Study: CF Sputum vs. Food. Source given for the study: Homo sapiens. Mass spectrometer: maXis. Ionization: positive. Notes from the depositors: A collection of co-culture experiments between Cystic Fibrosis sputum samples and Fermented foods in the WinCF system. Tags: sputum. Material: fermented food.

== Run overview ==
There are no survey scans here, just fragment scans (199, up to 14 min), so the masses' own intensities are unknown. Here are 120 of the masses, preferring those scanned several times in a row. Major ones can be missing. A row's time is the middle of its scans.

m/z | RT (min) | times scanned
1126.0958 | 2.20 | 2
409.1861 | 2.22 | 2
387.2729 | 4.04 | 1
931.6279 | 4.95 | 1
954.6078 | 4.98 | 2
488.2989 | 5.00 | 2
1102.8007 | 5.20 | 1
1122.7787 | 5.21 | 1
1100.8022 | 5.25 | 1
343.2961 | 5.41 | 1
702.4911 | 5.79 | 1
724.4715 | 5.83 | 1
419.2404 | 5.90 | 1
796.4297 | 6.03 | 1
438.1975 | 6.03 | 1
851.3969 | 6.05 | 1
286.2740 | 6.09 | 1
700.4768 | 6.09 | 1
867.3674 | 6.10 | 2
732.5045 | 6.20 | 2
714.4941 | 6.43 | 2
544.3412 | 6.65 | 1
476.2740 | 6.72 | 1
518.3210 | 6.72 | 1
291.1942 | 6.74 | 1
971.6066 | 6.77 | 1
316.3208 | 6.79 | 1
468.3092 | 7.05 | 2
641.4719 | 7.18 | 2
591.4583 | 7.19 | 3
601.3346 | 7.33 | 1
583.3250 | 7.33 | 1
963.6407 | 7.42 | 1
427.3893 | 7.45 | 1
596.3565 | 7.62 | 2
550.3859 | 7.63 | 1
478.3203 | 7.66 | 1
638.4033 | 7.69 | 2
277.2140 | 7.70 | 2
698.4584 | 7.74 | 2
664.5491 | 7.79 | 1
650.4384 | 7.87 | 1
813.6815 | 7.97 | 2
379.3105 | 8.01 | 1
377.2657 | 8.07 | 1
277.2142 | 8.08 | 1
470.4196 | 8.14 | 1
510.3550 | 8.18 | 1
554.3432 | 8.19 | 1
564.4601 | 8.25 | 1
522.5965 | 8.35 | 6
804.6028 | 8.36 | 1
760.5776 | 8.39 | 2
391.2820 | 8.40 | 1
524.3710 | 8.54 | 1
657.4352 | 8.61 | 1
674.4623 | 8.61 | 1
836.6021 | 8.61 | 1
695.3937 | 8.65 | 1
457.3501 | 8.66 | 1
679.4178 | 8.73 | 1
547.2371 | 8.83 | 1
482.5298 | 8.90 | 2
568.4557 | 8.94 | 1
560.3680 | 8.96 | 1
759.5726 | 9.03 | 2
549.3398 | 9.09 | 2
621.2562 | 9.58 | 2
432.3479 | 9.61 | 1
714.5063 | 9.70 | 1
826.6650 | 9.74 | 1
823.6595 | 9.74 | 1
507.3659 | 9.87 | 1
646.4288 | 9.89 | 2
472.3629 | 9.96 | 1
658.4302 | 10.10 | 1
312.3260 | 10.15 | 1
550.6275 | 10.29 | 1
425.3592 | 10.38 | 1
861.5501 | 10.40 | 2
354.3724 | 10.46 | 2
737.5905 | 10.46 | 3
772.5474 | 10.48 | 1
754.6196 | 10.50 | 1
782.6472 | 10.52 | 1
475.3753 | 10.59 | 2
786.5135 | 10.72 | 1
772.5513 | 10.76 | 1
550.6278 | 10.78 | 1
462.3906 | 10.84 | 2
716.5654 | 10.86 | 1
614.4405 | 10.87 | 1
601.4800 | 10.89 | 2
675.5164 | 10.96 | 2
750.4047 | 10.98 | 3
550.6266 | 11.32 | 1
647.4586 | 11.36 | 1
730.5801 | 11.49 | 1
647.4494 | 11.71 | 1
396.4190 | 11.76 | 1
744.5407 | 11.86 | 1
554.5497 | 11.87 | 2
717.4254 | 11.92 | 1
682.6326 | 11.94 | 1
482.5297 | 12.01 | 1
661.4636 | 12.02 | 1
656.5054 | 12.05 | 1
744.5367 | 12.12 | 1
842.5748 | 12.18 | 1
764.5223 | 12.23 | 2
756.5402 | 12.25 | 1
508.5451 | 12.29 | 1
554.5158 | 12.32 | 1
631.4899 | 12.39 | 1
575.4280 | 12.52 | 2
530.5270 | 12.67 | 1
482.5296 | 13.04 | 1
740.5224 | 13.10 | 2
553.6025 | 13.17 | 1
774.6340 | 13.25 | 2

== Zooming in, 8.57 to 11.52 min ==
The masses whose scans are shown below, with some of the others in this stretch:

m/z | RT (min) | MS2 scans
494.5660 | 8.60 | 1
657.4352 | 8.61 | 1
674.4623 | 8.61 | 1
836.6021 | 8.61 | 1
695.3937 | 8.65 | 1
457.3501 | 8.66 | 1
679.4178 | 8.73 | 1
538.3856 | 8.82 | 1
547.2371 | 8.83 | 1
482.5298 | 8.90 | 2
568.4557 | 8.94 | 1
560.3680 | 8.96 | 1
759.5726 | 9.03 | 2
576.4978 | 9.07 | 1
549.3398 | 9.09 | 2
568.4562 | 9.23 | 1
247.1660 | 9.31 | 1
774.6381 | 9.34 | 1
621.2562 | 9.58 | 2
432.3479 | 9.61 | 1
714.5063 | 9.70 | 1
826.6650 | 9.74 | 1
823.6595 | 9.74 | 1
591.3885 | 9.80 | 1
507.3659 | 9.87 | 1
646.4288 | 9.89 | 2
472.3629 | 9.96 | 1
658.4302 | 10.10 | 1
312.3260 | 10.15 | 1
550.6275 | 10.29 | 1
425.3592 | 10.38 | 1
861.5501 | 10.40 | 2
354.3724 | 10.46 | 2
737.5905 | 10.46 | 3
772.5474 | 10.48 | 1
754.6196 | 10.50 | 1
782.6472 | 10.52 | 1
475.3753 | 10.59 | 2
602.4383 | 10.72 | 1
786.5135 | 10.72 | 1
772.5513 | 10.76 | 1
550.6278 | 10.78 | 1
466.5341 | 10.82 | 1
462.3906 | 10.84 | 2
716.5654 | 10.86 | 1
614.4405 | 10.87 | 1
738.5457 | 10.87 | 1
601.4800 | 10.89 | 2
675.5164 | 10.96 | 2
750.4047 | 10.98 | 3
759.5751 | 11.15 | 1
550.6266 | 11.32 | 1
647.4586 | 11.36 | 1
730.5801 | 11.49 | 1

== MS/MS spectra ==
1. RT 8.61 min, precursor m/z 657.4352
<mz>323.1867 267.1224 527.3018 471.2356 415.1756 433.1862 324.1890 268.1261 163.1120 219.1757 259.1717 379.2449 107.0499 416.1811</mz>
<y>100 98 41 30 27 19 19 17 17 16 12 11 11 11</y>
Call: Tentatively CC(C)(C)c1cc(CCC(=O)OCC(CO)(CO)COC(=O)CCc2cc(C(C)(C)C)c(O)c(C(C)(C)C)c2)cc(C(C)(C)C)c1O (C39H60O8, [M+H]+). Class: Benzene and substituted derivatives.
Peak assignments:
- m/z 107.0499 C7H7O+
- m/z 163.1120 C11H15O+
- m/z 219.1757 C15H23O+
- m/z 267.1224 C14H19O5+
- m/z 323.1867 C18H27O5+
- m/z 415.1756 C23H27O7+
- m/z 433.1862 C23H29O8+
- m/z 527.3018 C31H43O7+
Chance of each structure for C39H60O8 [M+H]+:
- CC(C)(C)c1cc(CCC(=O)OCC(CO)(CO)COC(=O)CCc2cc(C(C)(C)C)c(O)c(C(C)(C)C)c2)cc(C(C)(C)C)c1O, p=63%
- CC(C)(C)c1cc(CCC(=O)OCC(C)(COC(=O)CCc2cc(C(C)(C)C)c(O)c(C(C)(C)C)c2)C(O)O)cc(C(C)(C)C)c1O, p=7%
- none of these, p=30%

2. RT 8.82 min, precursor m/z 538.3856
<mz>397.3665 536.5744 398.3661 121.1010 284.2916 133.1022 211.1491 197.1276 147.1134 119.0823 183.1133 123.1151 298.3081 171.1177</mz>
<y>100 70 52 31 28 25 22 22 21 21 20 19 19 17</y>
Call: lysophosphatidylethanolamine; LPE 22:0; C27H56NO7P; [M+H]+. Branching and the place of the chain on the backbone are not determined.
Peak assignments:
- m/z 121.1010 C9H13+
- m/z 133.1022 C10H13+
- m/z 171.1177 C13H15+
- m/z 211.1491 C16H19+
- m/z 397.3665 C25H49O3+

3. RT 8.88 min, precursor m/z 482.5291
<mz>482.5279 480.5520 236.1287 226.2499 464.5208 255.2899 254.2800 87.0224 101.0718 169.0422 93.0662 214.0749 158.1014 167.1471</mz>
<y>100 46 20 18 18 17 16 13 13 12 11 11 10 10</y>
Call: Mass differences fit H2O to 464.5208. Low-mass fragments fit 101.0718 C4H9N2O+. Formula: undetermined. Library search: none.

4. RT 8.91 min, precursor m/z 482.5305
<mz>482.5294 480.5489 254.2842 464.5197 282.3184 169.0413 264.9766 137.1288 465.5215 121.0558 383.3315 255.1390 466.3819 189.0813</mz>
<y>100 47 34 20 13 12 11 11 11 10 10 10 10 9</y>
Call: Mass differences fit H2O to 464.5197. Formula: undetermined. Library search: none.

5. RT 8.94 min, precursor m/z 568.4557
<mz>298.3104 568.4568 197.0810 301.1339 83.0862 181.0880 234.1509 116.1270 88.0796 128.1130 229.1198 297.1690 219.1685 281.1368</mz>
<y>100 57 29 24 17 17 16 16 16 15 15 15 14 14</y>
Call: Best ion formula, uncertain: C33H62NO6+. A better scan would help confirm this.

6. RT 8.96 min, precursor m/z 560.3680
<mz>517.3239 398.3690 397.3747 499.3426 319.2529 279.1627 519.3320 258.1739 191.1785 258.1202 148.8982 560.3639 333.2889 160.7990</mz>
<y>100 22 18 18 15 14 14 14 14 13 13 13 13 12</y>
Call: Best ion formula, uncertain: C27H56NNaO7P+.

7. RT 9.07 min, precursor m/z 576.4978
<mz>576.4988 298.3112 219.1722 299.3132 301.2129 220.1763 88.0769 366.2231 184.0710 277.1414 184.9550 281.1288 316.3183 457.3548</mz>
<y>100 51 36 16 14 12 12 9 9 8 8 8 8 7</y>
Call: Best ion formula, uncertain: C36H66NO4+. A better scan would help confirm this.

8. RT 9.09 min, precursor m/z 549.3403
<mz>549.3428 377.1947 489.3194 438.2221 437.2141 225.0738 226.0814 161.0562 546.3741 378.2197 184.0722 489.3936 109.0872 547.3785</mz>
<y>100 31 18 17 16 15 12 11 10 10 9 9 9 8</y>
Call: Mass differences fit C2H4O2 to 489.3194. Formula: undetermined. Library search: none.

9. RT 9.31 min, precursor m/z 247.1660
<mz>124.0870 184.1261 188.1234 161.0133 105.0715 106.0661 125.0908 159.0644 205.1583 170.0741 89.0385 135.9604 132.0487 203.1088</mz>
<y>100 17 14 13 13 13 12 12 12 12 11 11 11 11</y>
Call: The ion at 124.0870 would be the monomer if this is a proton-bound dimer. Low-mass fragments fit 124.0870 C6H10N3+. Formula: undetermined. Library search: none.

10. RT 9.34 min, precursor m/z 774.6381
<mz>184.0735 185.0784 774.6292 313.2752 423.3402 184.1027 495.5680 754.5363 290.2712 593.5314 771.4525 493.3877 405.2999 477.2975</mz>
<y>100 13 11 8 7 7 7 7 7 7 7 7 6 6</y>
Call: Level 3: PC O-36:1 | C44H88NO7P | [M+H]+.
Peak assignments:
- m/z 184.0735 C5H15NO4P+
- m/z 313.2752 C19H37O3+
- m/z 405.2999 C25H41O4+
- m/z 477.2975 C24H46O7P+
- m/z 593.5314 C41H69O2+
- m/z 774.6292 C44H89NO7P+ precursor

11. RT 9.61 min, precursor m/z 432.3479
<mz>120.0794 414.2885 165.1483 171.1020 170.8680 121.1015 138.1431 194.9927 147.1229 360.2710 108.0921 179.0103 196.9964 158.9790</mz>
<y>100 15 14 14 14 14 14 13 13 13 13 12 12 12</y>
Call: Best ion formula, uncertain: C27H46NO3+. Some main peaks are unassigned, so the spectrum may be mixed.

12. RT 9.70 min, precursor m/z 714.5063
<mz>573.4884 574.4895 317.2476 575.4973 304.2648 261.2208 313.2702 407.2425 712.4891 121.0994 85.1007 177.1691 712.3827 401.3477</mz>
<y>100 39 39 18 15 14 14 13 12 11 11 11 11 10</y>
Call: Ion formula C39H73NO8P+; adduct and structure open.
Peak assignments:
- m/z 85.1007 C6H13+
- m/z 261.2208 C18H29O+
- m/z 304.2648 C20H34NO+
- m/z 317.2476 C21H33O2+
- m/z 573.4884 C37H65O4+

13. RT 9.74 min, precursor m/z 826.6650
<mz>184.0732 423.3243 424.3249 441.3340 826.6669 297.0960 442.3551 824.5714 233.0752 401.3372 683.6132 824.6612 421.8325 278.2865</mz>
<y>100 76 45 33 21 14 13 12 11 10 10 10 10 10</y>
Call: ether phosphatidylcholine; PC O-40:3; C48H92NO7P; [M+H]+.
Peak assignments:
- m/z 184.0732 C5H15NO4P+
- m/z 441.3340 C22H50O6P+
- m/z 683.6132 C42H84O4P+

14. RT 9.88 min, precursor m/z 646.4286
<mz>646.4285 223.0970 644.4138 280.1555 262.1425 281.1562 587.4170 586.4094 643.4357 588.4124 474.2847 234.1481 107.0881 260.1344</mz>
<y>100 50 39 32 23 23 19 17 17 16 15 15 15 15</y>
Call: Mass differences fit C2H4O2 to 586.4094. Formula: undetermined. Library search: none.

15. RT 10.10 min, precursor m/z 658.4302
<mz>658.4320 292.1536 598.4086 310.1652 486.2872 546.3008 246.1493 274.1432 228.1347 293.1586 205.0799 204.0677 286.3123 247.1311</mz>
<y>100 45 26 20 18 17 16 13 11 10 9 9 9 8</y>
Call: Mass differences fit C2H4O2 to 598.4086. Formula: undetermined. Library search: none.

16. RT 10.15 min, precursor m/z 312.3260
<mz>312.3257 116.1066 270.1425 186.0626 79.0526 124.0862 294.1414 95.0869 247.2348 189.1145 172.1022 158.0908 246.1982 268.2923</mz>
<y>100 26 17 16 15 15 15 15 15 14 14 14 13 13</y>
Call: Best ion formula, uncertain: C20H42NO+. Some main peaks are unassigned, so the spectrum may be mixed.

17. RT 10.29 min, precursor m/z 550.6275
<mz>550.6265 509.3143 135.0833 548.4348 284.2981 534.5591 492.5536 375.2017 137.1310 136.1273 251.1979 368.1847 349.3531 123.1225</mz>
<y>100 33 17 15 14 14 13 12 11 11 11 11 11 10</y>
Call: Best ion formula, uncertain: C38H80N+. Some main peaks are unassigned, so the spectrum may be mixed.

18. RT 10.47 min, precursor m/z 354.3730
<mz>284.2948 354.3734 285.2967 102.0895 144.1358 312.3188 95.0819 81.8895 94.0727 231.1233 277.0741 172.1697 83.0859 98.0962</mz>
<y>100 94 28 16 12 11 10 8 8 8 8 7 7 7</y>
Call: Likely formula C23H47NO ([M+H]+, ion C23H48NO+). Class: Fatty Acyls.
Peak assignments:
- m/z 83.0859 C6H11+
- m/z 98.0962 C6H12N+
- m/z 172.1697 C10H22NO+
- m/z 284.2948 C18H38NO+ (C5H10 lost)
- m/z 354.3734 C23H48NO+ precursor
Chance of each structure for C23H47NO [M+H]+:
- amylamine-C18:0, CCCCCCCCCCCCCCCCCC(=O)NCCCCC, p=5%
- N-(3-methylbutyl)octadecanamide, CCCCCCCCCCCCCCCCCC(=O)NCCC(C)C, p=5%
- none of these, p=90%

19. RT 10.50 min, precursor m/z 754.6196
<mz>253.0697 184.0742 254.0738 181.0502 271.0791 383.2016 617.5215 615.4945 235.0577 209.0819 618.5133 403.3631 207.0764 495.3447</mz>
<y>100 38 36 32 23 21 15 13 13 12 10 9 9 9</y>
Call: Formula: undetermined. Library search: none.

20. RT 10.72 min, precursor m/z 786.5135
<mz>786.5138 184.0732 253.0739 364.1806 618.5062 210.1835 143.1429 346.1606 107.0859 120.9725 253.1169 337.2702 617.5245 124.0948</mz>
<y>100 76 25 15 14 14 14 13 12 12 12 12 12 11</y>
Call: Low-mass fragments fit 107.0859 C8H11+. Formula: undetermined. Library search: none.

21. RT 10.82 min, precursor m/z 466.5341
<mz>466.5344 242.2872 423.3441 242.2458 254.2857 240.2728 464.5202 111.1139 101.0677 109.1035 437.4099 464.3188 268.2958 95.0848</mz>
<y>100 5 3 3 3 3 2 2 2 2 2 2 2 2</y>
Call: Best ion formula, uncertain: C32H68N+.

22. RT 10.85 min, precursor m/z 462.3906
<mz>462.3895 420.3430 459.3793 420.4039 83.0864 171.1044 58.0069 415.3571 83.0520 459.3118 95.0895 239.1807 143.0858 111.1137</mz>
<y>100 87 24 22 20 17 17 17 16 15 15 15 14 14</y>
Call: Mass differences fit C3H6 to 420.3430. Low-mass fragments fit 143.0858 C11H11+, 83.0864 C6H11+. Formula: undetermined. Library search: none.

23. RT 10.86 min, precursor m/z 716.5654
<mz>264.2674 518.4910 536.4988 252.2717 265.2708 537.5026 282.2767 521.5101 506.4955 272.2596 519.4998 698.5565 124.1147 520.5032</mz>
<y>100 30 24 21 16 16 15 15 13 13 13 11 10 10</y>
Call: Best ion formula, uncertain: C40H78NO9+. A better scan would help confirm this.

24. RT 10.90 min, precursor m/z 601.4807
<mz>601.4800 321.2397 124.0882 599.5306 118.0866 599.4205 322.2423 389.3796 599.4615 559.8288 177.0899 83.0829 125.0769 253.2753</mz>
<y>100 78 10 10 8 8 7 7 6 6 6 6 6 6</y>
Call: Best ion formula, uncertain: C36H66NaO5+.
Peak assignments:
- m/z 177.0899 C9H14NaO2+
- m/z 321.2397 C18H34NaO3+
- m/z 389.3796 C27H49O+
- m/z 601.4800 C36H66NaO5+ precursor

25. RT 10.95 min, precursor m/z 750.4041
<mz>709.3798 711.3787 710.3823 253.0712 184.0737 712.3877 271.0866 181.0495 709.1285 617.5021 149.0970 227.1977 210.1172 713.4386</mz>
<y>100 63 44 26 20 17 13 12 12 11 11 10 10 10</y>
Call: Low-mass fragments fit 149.0970 C10H13O+. Formula: undetermined. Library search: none.

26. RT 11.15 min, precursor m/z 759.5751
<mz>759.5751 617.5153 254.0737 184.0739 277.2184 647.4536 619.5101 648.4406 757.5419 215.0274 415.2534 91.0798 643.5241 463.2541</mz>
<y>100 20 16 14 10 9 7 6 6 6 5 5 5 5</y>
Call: Formula: undetermined. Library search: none.

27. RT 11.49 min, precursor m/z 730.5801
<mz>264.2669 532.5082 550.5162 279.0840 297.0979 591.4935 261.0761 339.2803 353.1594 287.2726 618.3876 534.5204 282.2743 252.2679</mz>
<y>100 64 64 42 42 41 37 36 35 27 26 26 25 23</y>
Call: Best ion formula, uncertain: C41H80NO9+. A better scan would help confirm this.

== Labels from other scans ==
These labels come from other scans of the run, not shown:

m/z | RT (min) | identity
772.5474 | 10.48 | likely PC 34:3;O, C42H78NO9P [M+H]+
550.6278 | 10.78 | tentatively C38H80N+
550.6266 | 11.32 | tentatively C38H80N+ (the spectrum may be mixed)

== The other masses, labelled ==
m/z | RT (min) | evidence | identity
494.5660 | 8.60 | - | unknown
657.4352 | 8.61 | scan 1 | tentatively CC(C)(C)c1cc(CCC(=O)OCC(CO)(CO)COC(=O)CCc2cc(C(C)(C)C)c(O)c(C(C)(C)C)c2)cc(C(C)(C)C)c1O, C39H60O8 [M+H]+, usually a lab contaminant
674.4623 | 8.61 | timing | probably [M+NH4]+ of the molecule that gives 657.4352 (C39H60O8), usually a lab contaminant
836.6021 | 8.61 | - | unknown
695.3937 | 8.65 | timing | probably [M+K]+ of the molecule that gives 657.4352 (C39H60O8), usually a lab contaminant
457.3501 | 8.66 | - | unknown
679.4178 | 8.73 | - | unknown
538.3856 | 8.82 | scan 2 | LPE 22:0, C27H56NO7P [M+H]+
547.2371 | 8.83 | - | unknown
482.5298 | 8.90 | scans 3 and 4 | unknown
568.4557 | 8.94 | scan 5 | tentatively C33H62NO6+
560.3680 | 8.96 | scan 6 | tentatively C27H56NNaO7P+
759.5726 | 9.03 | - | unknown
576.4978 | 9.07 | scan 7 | tentatively C36H66NO4+
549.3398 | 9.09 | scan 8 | unknown
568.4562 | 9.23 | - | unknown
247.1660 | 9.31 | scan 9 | unknown
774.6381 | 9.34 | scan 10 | PC O-36:1, C44H88NO7P [M+H]+
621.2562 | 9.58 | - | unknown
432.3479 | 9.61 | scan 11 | tentatively C27H46NO3+ (the spectrum may be mixed)
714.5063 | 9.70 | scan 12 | C39H73NO8P+
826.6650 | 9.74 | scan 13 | PC O-40:3, C48H92NO7P [M+H]+
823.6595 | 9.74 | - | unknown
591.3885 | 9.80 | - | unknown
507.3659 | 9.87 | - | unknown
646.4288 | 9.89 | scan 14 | unknown
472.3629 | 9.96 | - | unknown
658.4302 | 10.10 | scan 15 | unknown
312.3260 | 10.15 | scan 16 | tentatively C20H42NO+ (the spectrum may be mixed)
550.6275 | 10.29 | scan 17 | tentatively C38H80N+ (the spectrum may be mixed)
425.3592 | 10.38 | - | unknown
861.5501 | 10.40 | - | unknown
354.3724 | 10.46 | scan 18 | probably C23H47NO [M+H]+
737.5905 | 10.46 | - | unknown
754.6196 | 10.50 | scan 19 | unknown
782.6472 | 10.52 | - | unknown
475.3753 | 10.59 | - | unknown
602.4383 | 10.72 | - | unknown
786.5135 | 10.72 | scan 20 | unknown
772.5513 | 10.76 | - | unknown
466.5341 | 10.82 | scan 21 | tentatively C32H68N+
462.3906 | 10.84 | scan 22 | unknown
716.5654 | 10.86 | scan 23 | tentatively C40H78NO9+
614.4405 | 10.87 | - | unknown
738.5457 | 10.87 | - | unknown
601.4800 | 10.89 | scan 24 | tentatively C36H66NaO5+
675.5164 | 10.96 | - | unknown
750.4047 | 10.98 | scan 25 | unknown
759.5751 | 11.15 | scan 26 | unknown
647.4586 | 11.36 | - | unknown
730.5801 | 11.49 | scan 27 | tentatively C41H80NO9+

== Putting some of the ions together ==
- At 8.61 min, 3 masses probably come from one molecule, tentatively CC(C)(C)c1cc(CCC(=O)OCC(CO)(CO)COC(=O)CCc2cc(C(C)(C)C)c(O)c(C(C)(C)C)c2)cc(C(C)(C)C)c1O (C39H60O8), usually a lab contaminant: 657.4352 [M+H]+, 674.4623 [M+NH4]+ and 695.3937 [M+K]+.